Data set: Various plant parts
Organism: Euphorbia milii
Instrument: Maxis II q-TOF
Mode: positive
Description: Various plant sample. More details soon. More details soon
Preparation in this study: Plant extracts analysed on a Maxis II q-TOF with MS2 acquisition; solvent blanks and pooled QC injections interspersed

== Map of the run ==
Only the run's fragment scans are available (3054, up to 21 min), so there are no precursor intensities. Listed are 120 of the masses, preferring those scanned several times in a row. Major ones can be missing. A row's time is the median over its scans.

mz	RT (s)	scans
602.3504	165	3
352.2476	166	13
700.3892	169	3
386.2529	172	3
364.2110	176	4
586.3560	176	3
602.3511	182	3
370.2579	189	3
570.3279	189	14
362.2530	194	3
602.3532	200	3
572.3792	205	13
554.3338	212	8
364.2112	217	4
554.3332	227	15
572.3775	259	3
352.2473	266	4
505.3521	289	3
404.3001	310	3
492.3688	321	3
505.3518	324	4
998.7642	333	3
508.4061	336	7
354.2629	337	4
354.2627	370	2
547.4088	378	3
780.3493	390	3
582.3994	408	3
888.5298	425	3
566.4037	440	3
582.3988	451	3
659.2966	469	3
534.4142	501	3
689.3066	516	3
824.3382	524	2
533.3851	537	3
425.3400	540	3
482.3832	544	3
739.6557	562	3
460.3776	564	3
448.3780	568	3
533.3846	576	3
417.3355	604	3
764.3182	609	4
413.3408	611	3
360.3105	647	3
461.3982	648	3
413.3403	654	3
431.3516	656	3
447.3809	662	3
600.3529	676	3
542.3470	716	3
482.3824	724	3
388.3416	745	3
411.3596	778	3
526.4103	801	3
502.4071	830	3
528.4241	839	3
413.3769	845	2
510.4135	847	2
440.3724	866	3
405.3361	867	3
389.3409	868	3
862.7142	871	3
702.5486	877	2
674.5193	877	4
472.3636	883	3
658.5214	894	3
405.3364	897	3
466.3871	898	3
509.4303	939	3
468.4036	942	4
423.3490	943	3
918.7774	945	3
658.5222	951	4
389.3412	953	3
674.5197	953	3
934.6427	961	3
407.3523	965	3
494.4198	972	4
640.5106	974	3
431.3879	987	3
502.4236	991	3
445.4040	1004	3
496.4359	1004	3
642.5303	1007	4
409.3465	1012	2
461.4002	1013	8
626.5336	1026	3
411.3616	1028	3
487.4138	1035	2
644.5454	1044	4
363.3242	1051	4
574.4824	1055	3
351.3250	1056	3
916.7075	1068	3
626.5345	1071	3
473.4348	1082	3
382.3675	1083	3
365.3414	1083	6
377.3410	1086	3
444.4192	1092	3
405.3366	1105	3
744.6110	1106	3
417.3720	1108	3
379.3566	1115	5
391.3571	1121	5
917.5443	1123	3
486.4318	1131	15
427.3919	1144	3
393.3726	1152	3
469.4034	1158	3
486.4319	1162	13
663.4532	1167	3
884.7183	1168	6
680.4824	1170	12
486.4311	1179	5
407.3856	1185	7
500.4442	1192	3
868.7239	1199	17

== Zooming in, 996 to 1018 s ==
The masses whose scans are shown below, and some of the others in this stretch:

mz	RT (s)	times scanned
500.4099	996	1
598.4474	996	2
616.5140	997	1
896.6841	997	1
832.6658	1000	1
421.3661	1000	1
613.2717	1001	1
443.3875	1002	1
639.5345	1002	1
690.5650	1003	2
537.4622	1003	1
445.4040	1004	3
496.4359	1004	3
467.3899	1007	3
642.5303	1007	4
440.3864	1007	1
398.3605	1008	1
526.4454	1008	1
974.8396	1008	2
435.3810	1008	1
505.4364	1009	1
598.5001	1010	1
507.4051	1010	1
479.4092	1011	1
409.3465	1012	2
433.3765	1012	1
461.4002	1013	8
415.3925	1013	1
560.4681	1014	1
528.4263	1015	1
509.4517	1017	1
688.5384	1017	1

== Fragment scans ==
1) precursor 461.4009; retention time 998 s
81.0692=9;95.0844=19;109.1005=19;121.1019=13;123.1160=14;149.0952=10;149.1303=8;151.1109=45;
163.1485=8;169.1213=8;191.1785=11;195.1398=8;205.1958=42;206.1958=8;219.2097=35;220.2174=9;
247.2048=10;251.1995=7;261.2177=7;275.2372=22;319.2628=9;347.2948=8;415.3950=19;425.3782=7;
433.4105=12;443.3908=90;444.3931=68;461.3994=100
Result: Tentative composition C30H53O3+.
Assigned peaks:
  m/z 461.3994 C30H53O3+ precursor
  m/z 443.3908 C30H51O2+ loss of H2O
  m/z 425.3782 C30H49O+ loss of 2 H2O
  m/z 415.3950 C29H51O+ loss of CH2O2
  m/z 347.2948 C23H39O2+
  m/z 319.2628 C21H35O2+
  m/z 275.2372 C19H31O+
  m/z 261.2177 C18H29O+
  m/z 251.1995 C16H27O2+
  m/z 247.2048 C17H27O+
  m/z 219.2097 C16H27+
  m/z 205.1958 C15H25+
  m/z 195.1398 C12H19O2+
  m/z 191.1785 C14H23+
  m/z 169.1213 C10H17O2+
  m/z 163.1485 C12H19+
  m/z 151.1109 C10H15O+
  m/z 149.0952 C10H13O+
  m/z 123.1160 C9H15+
  m/z 109.1005 C8H13+
  m/z 95.0844 C7H11+
  m/z 81.0692 C6H9+

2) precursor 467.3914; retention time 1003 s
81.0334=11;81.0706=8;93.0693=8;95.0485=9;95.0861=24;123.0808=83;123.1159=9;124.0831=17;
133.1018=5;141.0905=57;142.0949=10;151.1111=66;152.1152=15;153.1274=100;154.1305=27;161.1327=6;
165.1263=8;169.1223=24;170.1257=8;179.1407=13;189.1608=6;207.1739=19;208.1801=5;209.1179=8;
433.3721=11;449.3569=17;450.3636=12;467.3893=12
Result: Tentative composition C32H51O2+. This scan alone may not settle the call.
Assigned peaks:
  m/z 467.3893 C32H51O2+ precursor
  m/z 207.1739 C14H23O+
  m/z 179.1407 C12H19O+
  m/z 169.1223 C10H17O2+
  m/z 165.1263 C11H17O+
  m/z 153.1274 C10H17O+
  m/z 151.1111 C10H15O+
  m/z 141.0905 C8H13O2+
  m/z 123.1159 C9H15+
  m/z 123.0808 C8H11O+
  m/z 95.0861 C7H11+
  m/z 95.0485 C6H7O+
  m/z 93.0693 C7H9+
  m/z 81.0706 C6H9+
  m/z 81.0334 C5H5O+

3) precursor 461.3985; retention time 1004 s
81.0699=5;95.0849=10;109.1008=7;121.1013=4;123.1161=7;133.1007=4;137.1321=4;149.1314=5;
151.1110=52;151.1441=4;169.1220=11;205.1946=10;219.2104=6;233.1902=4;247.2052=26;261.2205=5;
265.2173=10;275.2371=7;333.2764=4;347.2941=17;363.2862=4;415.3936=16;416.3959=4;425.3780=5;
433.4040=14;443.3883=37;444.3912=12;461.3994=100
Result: Tentative composition C30H53O3+.
Assigned peaks:
  m/z 461.3994 C30H53O3+ precursor
  m/z 443.3883 C30H51O2+ loss of H2O
  m/z 433.4040 C29H53O2+ loss of CO
  m/z 425.3780 C30H49O+ loss of 2 H2O
  m/z 415.3936 C29H51O+ loss of CH2O2
  m/z 363.2862 C23H39O3+ loss of C7H14
  m/z 347.2941 C23H39O2+
  m/z 333.2764 C22H37O2+
  m/z 275.2371 C19H31O+
  m/z 265.2173 C17H29O2+
  m/z 261.2205 C18H29O+
  m/z 247.2052 C17H27O+
  m/z 233.1902 C16H25O+
  m/z 219.2104 C16H27+
  m/z 205.1946 C15H25+
  m/z 169.1220 C10H17O2+
  m/z 151.1110 C10H15O+
  m/z 137.1321 C10H17+
  m/z 123.1161 C9H15+
  m/z 109.1008 C8H13+
  m/z 95.0849 C7H11+
  m/z 81.0699 C6H9+

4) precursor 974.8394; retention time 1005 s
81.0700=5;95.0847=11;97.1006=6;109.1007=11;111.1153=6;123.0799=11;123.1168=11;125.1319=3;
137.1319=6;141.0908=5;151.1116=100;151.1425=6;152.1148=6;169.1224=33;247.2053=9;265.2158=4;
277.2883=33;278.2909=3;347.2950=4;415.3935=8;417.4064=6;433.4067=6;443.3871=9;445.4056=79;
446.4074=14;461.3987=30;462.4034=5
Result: Small ions: 111.1153 C8H15+, 97.1006 C7H13+. No confident formula. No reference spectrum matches.

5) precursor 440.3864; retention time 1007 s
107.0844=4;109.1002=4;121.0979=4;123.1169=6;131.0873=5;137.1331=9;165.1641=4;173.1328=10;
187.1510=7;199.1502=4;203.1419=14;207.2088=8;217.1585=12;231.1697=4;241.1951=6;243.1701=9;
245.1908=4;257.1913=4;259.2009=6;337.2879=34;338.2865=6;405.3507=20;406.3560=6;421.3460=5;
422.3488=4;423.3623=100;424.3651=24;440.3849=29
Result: C30H50NO+; most likely C30H46O as [M+NH4]+. No structure assigned.
Assigned peaks:
  m/z 440.3849 C30H50NO+ precursor
  m/z 423.3623 C30H47O+ loss of NH3
  m/z 405.3507 C30H45+ loss of H2O + NH3
  m/z 338.2865 C24H36N+
  m/z 337.2879 C25H37+
  m/z 257.1913 C18H25O+
  m/z 245.1908 C17H25O+
  m/z 241.1951 C18H25+
  m/z 217.1585 C15H21O+
  m/z 207.2088 C15H27+
  m/z 203.1419 C14H19O+
  m/z 173.1328 C13H17+
  m/z 137.1331 C10H17+
  m/z 123.1169 C9H15+
  m/z 109.1002 C8H13+
  m/z 107.0844 C8H11+

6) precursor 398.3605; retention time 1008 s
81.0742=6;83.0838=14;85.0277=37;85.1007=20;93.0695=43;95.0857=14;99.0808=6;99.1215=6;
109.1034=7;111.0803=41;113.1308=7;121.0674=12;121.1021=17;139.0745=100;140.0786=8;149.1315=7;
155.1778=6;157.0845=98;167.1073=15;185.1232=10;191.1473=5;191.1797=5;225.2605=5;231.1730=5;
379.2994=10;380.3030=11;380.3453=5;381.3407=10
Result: Formula candidates: C24H48NO3+ 0.73. Top candidate: [M+H]+ of C24H47NO3. Under C24H48NO3+: assigned product ions: 191.1797 C14H23+, 167.1073 C10H15O2+, 157.0845 C8H13O3+, 155.1778 C11H23+, 139.0745 C8H11O2+, 113.1308 C8H17+, 111.0803 C7H11O+, 99.0808 C6H11O+, 95.0857 C7H11+, 93.0695 C7H9+, 85.1007 C6H13+, 85.0277 C4H5O2+, 83.0838 C6H11+. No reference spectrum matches.

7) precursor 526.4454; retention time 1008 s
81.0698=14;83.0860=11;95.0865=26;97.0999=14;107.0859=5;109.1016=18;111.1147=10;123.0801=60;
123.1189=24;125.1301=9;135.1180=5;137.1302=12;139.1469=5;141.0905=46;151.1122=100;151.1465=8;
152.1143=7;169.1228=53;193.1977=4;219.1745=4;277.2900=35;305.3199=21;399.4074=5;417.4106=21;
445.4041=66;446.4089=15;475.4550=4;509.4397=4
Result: Tentative composition C31H60NO5+.
Assigned peaks:
  m/z 445.4041 C30H53O2+
  m/z 417.4106 C29H53O+
  m/z 305.3199 C22H41+
  m/z 277.2900 C20H37+
  m/z 219.1745 C15H23O+
  m/z 169.1228 C10H17O2+
  m/z 151.1465 C11H19+
  m/z 151.1122 C10H15O+
  m/z 141.0905 C8H13O2+
  m/z 139.1469 C10H19+
  m/z 135.1180 C10H15+
  m/z 123.0801 C8H11O+
  m/z 111.1147 C8H15+
  m/z 109.1016 C8H13+
  m/z 107.0859 C8H11+
  m/z 97.0999 C7H13+
  m/z 95.0865 C7H11+
  m/z 83.0860 C6H11+
  m/z 81.0698 C6H9+

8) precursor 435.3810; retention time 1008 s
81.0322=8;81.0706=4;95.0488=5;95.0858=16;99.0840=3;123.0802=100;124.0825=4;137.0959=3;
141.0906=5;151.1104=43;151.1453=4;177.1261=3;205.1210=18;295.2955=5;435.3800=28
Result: The ion is C28H51O3+.
Assigned peaks:
  m/z 435.3800 C28H51O3+ precursor
  m/z 295.2955 C20H39O+
  m/z 205.1210 C13H17O2+
  m/z 151.1104 C10H15O+
  m/z 141.0906 C8H13O2+
  m/z 123.0802 C8H11O+
  m/z 95.0858 C7H11+
  m/z 95.0488 C6H7O+
  m/z 81.0706 C6H9+
  m/z 81.0322 C5H5O+

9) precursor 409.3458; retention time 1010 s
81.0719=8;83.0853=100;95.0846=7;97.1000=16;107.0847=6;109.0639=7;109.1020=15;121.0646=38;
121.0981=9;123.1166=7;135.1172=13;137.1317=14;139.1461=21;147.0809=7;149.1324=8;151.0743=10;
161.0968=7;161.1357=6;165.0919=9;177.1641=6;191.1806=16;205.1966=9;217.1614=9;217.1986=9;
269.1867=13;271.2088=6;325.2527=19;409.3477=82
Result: C29H45O+; most likely C29H44O as [M+H]+. No structure assigned. Class: Steroids and steroid derivatives.
Chance of each structure for C29H44O [M+H]+:
  0.53 CCC(C=CC(C)C1CCC2C3CCC4=CC(=O)C=CC4(C)C3CCC12C)C(C)C
  0.07 CCC(C=CC(C)C1CCC2C3CCC4=CC=CC(=O)C4(C)C3CCC12C)C(C)C
  0.04 CCC(C=CC(C)C1CCC2C3CC(=O)C4=CC=CCC4(C)C3CCC12C)C(C)C
  0.36 other
Assigned peaks:
  m/z 409.3477 C29H45O+ precursor
  m/z 325.2527 C23H33O+ loss of C6H12
  m/z 269.1867 C19H25O+
  m/z 205.1966 C15H25+
  m/z 191.1806 C14H23+
  m/z 177.1641 C13H21+
  m/z 161.0968 C11H13O+
  m/z 147.0809 C10H11O+
  m/z 139.1461 C10H19+
  m/z 137.1317 C10H17+
  m/z 135.1172 C10H15+
  m/z 123.1166 C9H15+
  m/z 121.0646 C8H9O+
  m/z 109.1020 C8H13+
  m/z 109.0639 C7H9O+
  m/z 107.0847 C8H11+
  m/z 97.1000 C7H13+
  m/z 95.0846 C7H11+
  m/z 83.0853 C6H11+

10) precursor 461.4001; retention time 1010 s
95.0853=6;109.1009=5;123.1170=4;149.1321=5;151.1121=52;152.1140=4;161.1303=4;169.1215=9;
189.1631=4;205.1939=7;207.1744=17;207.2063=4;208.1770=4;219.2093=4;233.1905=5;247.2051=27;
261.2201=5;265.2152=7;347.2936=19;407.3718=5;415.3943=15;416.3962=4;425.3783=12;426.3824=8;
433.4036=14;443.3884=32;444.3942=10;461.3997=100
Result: Tentative composition C30H53O3+.
Assigned peaks:
  m/z 461.3997 C30H53O3+ precursor
  m/z 443.3884 C30H51O2+ loss of H2O
  m/z 433.4036 C29H53O2+ loss of CO
  m/z 425.3783 C30H49O+ loss of 2 H2O
  m/z 415.3943 C29H51O+ loss of CH2O2
  m/z 347.2936 C23H39O2+
  m/z 265.2152 C17H29O2+
  m/z 261.2201 C18H29O+
  m/z 247.2051 C17H27O+
  m/z 233.1905 C16H25O+
  m/z 219.2093 C16H27+
  m/z 207.1744 C14H23O+
  m/z 205.1939 C15H25+
  m/z 189.1631 C14H21+
  m/z 169.1215 C10H17O2+
  m/z 151.1121 C10H15O+
  m/z 123.1170 C9H15+
  m/z 109.1009 C8H13+
  m/z 95.0853 C7H11+

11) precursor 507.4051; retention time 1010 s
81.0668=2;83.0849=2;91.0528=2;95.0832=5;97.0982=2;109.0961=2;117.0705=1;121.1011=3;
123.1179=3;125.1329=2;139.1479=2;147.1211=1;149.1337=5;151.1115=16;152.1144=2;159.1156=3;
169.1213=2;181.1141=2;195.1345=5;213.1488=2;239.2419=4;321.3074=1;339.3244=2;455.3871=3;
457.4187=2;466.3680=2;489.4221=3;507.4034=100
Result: Tentative composition C31H55O5+. This scan alone may not settle the call.
Assigned peaks:
  m/z 507.4034 C31H55O5+ precursor
  m/z 339.3244 C22H43O2+
  m/z 213.1488 C12H21O3+
  m/z 169.1213 C10H17O2+
  m/z 159.1156 C12H15+
  m/z 151.1115 C10H15O+
  m/z 139.1479 C10H19+
  m/z 125.1329 C9H17+
  m/z 123.1179 C9H15+
  m/z 117.0705 C9H9+
  m/z 91.0528 C7H7+
  m/z 83.0849 C6H11+

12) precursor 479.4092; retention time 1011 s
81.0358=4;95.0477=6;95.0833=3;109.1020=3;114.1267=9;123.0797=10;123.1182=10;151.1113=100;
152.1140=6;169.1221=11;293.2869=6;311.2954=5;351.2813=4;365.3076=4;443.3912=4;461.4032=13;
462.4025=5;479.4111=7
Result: Tentative composition C30H55O4+. Another ion of the same compound would help confirm this.
Assigned peaks:
  m/z 479.4111 C30H55O4+ precursor
  m/z 461.4032 C30H53O3+ loss of H2O
  m/z 443.3912 C30H51O2+ loss of 2 H2O
  m/z 365.3076 C23H41O3+
  m/z 311.2954 C20H39O2+
  m/z 169.1221 C10H17O2+
  m/z 151.1113 C10H15O+
  m/z 123.1182 C9H15+
  m/z 123.0797 C8H11O+
  m/z 95.0477 C6H7O+

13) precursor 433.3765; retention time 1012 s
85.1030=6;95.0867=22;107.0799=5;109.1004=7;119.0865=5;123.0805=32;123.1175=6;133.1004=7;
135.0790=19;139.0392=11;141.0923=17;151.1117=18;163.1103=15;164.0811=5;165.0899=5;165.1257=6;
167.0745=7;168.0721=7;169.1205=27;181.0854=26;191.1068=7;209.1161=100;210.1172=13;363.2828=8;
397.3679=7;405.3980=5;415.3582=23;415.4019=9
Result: Small ions: 141.0923 C8H13O2+, 123.1175 C9H15+, 95.0867 C7H11+. No confident formula. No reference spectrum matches.

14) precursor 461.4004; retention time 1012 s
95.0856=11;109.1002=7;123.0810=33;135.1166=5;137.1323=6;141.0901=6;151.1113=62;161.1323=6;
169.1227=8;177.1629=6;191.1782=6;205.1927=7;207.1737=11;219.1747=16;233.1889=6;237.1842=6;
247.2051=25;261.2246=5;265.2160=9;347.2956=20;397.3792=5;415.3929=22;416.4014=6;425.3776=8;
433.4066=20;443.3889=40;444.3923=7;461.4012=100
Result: Tentative composition C30H53O3+.
Assigned peaks:
  m/z 461.4012 C30H53O3+ precursor
  m/z 443.3889 C30H51O2+ loss of H2O
  m/z 433.4066 C29H53O2+ loss of CO
  m/z 425.3776 C30H49O+ loss of 2 H2O
  m/z 415.3929 C29H51O+ loss of CH2O2
  m/z 397.3792 C29H49+ loss of CH2O2 + H2O
  m/z 347.2956 C23H39O2+
  m/z 265.2160 C17H29O2+
  m/z 247.2051 C17H27O+
  m/z 237.1842 C15H25O2+
  m/z 233.1889 C16H25O+
  m/z 219.1747 C15H23O+
  m/z 207.1737 C14H23O+
  m/z 205.1927 C15H25+
  m/z 191.1782 C14H23+
  m/z 177.1629 C13H21+
  m/z 169.1227 C10H17O2+
  m/z 151.1113 C10H15O+
  m/z 141.0901 C8H13O2+
  m/z 137.1323 C10H17+
  m/z 135.1166 C10H15+
  m/z 123.0810 C8H11O+
  m/z 109.1002 C8H13+
  m/z 95.0856 C7H11+

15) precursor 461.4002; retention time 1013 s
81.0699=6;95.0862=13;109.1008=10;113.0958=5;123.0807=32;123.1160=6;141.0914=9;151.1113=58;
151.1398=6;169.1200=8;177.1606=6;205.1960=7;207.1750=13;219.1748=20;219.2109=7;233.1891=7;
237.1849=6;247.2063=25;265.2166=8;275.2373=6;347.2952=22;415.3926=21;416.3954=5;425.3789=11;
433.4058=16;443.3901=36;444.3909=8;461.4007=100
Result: Tentative composition C30H53O3+.
Assigned peaks:
  m/z 461.4007 C30H53O3+ precursor
  m/z 443.3901 C30H51O2+ loss of H2O
  m/z 433.4058 C29H53O2+ loss of CO
  m/z 425.3789 C30H49O+ loss of 2 H2O
  m/z 415.3926 C29H51O+ loss of CH2O2
  m/z 347.2952 C23H39O2+
  m/z 275.2373 C19H31O+
  m/z 265.2166 C17H29O2+
  m/z 247.2063 C17H27O+
  m/z 237.1849 C15H25O2+
  m/z 233.1891 C16H25O+
  m/z 219.2109 C16H27+
  m/z 219.1748 C15H23O+
  m/z 207.1750 C14H23O+
  m/z 205.1960 C15H25+
  m/z 169.1200 C10H17O2+
  m/z 151.1113 C10H15O+
  m/z 141.0914 C8H13O2+
  m/z 123.1160 C9H15+
  m/z 123.0807 C8H11O+
  m/z 113.0958 C7H13O+
  m/z 109.1008 C8H13+
  m/z 95.0862 C7H11+
  m/z 81.0699 C6H9+

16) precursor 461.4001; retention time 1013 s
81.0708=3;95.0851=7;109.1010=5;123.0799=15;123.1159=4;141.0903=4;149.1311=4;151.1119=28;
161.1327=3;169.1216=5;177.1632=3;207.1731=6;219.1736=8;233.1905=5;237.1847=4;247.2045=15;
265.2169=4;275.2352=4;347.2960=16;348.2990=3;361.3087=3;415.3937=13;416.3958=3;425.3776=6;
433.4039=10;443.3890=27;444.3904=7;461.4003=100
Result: Tentative composition C30H53O3+.
Assigned peaks:
  m/z 461.4003 C30H53O3+ precursor
  m/z 443.3890 C30H51O2+ loss of H2O
  m/z 433.4039 C29H53O2+ loss of CO
  m/z 425.3776 C30H49O+ loss of 2 H2O
  m/z 415.3937 C29H51O+ loss of CH2O2
  m/z 361.3087 C24H41O2+
  m/z 347.2960 C23H39O2+
  m/z 275.2352 C19H31O+
  m/z 265.2169 C17H29O2+
  m/z 247.2045 C17H27O+
  m/z 237.1847 C15H25O2+
  m/z 233.1905 C16H25O+
  m/z 219.1736 C15H23O+
  m/z 207.1731 C14H23O+
  m/z 177.1632 C13H21+
  m/z 169.1216 C10H17O2+
  m/z 151.1119 C10H15O+
  m/z 141.0903 C8H13O2+
  m/z 123.1159 C9H15+
  m/z 123.0799 C8H11O+
  m/z 109.1010 C8H13+
  m/z 95.0851 C7H11+
  m/z 81.0708 C6H9+

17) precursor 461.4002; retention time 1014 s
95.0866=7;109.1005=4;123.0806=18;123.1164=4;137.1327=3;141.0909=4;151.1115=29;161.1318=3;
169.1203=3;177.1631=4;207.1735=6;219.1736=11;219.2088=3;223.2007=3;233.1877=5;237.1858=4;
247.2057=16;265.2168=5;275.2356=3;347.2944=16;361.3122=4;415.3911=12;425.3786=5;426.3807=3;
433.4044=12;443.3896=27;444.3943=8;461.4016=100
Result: Tentative composition C30H53O3+.
Assigned peaks:
  m/z 461.4016 C30H53O3+ precursor
  m/z 443.3896 C30H51O2+ loss of H2O
  m/z 433.4044 C29H53O2+ loss of CO
  m/z 425.3786 C30H49O+ loss of 2 H2O
  m/z 415.3911 C29H51O+ loss of CH2O2
  m/z 361.3122 C24H41O2+
  m/z 347.2944 C23H39O2+
  m/z 275.2356 C19H31O+
  m/z 265.2168 C17H29O2+
  m/z 247.2057 C17H27O+
  m/z 237.1858 C15H25O2+
  m/z 233.1877 C16H25O+
  m/z 219.2088 C16H27+
  m/z 219.1736 C15H23O+
  m/z 207.1735 C14H23O+
  m/z 177.1631 C13H21+
  m/z 169.1203 C10H17O2+
  m/z 151.1115 C10H15O+
  m/z 141.0909 C8H13O2+
  m/z 137.1327 C10H17+
  m/z 123.1164 C9H15+
  m/z 123.0806 C8H11O+
  m/z 109.1005 C8H13+
  m/z 95.0866 C7H11+

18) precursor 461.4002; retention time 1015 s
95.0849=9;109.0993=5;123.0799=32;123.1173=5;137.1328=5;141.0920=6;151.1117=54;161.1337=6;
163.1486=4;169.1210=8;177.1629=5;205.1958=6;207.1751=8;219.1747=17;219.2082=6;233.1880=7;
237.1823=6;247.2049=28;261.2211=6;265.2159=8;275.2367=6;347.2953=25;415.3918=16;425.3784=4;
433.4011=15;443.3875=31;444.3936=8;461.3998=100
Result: Tentative composition C30H53O3+.
Assigned peaks:
  m/z 461.3998 C30H53O3+ precursor
  m/z 443.3875 C30H51O2+ loss of H2O
  m/z 433.4011 C29H53O2+ loss of CO
  m/z 425.3784 C30H49O+ loss of 2 H2O
  m/z 415.3918 C29H51O+ loss of CH2O2
  m/z 347.2953 C23H39O2+
  m/z 275.2367 C19H31O+
  m/z 265.2159 C17H29O2+
  m/z 261.2211 C18H29O+
  m/z 247.2049 C17H27O+
  m/z 237.1823 C15H25O2+
  m/z 233.1880 C16H25O+
  m/z 219.2082 C16H27+
  m/z 219.1747 C15H23O+
  m/z 207.1751 C14H23O+
  m/z 205.1958 C15H25+
  m/z 177.1629 C13H21+
  m/z 169.1210 C10H17O2+
  m/z 163.1486 C12H19+
  m/z 151.1117 C10H15O+
  m/z 141.0920 C8H13O2+
  m/z 137.1328 C10H17+
  m/z 123.1173 C9H15+
  m/z 123.0799 C8H11O+
  m/z 109.0993 C8H13+
  m/z 95.0849 C7H11+

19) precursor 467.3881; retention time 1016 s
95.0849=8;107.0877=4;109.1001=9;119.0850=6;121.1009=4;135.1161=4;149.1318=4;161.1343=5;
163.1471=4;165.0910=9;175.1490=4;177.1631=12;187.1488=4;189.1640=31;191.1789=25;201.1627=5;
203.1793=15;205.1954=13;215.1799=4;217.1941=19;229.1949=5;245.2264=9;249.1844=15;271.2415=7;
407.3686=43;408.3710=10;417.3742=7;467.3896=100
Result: The ion is C32H51O2+. Class: Prenol lipids.
Assigned peaks:
  m/z 467.3896 C32H51O2+ precursor
  m/z 417.3742 C28H49O2+ loss of C4H2
  m/z 407.3686 C30H47+ loss of C2H4O2
  m/z 271.2415 C20H31+
  m/z 249.1844 C16H25O2+
  m/z 245.2264 C18H29+
  m/z 229.1949 C17H25+
  m/z 217.1941 C16H25+
  m/z 215.1799 C16H23+
  m/z 205.1954 C15H25+
  m/z 203.1793 C15H23+
  m/z 201.1627 C15H21+
  m/z 191.1789 C14H23+
  m/z 189.1640 C14H21+
  m/z 187.1488 C14H19+
  m/z 177.1631 C13H21+
  m/z 175.1490 C13H19+
  m/z 165.0910 C10H13O2+
  m/z 163.1471 C12H19+
  m/z 135.1161 C10H15+
  m/z 119.0850 C9H11+
  m/z 109.1001 C8H13+
  m/z 95.0849 C7H11+

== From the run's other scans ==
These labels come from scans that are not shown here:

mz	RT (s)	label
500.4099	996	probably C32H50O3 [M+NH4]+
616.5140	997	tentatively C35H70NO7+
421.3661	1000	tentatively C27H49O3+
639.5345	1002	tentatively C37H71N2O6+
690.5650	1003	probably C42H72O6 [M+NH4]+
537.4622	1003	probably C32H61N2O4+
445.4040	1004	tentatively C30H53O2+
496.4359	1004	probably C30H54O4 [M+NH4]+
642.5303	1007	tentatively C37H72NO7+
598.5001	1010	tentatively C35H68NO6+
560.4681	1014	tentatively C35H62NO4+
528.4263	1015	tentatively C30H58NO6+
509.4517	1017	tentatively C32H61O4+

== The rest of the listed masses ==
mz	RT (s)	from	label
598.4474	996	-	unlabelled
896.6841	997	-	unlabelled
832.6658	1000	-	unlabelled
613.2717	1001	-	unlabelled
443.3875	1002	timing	probably [M+H-2H2O]+ of the molecule that gives 496.4359 (C30H54O4)
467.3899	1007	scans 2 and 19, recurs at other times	tentatively C32H51O2+ (perhaps background, or a peak's tail)
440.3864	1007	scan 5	probably C30H46O [M+NH4]+
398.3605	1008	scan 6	unlabelled
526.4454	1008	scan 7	tentatively C31H60NO5+
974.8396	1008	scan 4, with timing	probably [2M+NH4]+ of the molecule that gives 496.4359 (C30H54O4)
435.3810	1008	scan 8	C28H51O3+
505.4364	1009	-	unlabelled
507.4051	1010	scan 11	tentatively C31H55O5+
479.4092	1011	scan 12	tentatively C30H55O4+
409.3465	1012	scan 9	probably C29H44O [M+H]+
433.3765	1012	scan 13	unlabelled
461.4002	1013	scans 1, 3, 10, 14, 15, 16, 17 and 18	tentatively C30H53O3+
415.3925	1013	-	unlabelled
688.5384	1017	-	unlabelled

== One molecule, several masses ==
- At 1004 s, 3 masses probably come from one molecule, C30H54O4: 496.4359 [M+NH4]+, 443.3875 [M+H-2H2O]+ and 974.8396 [2M+NH4]+.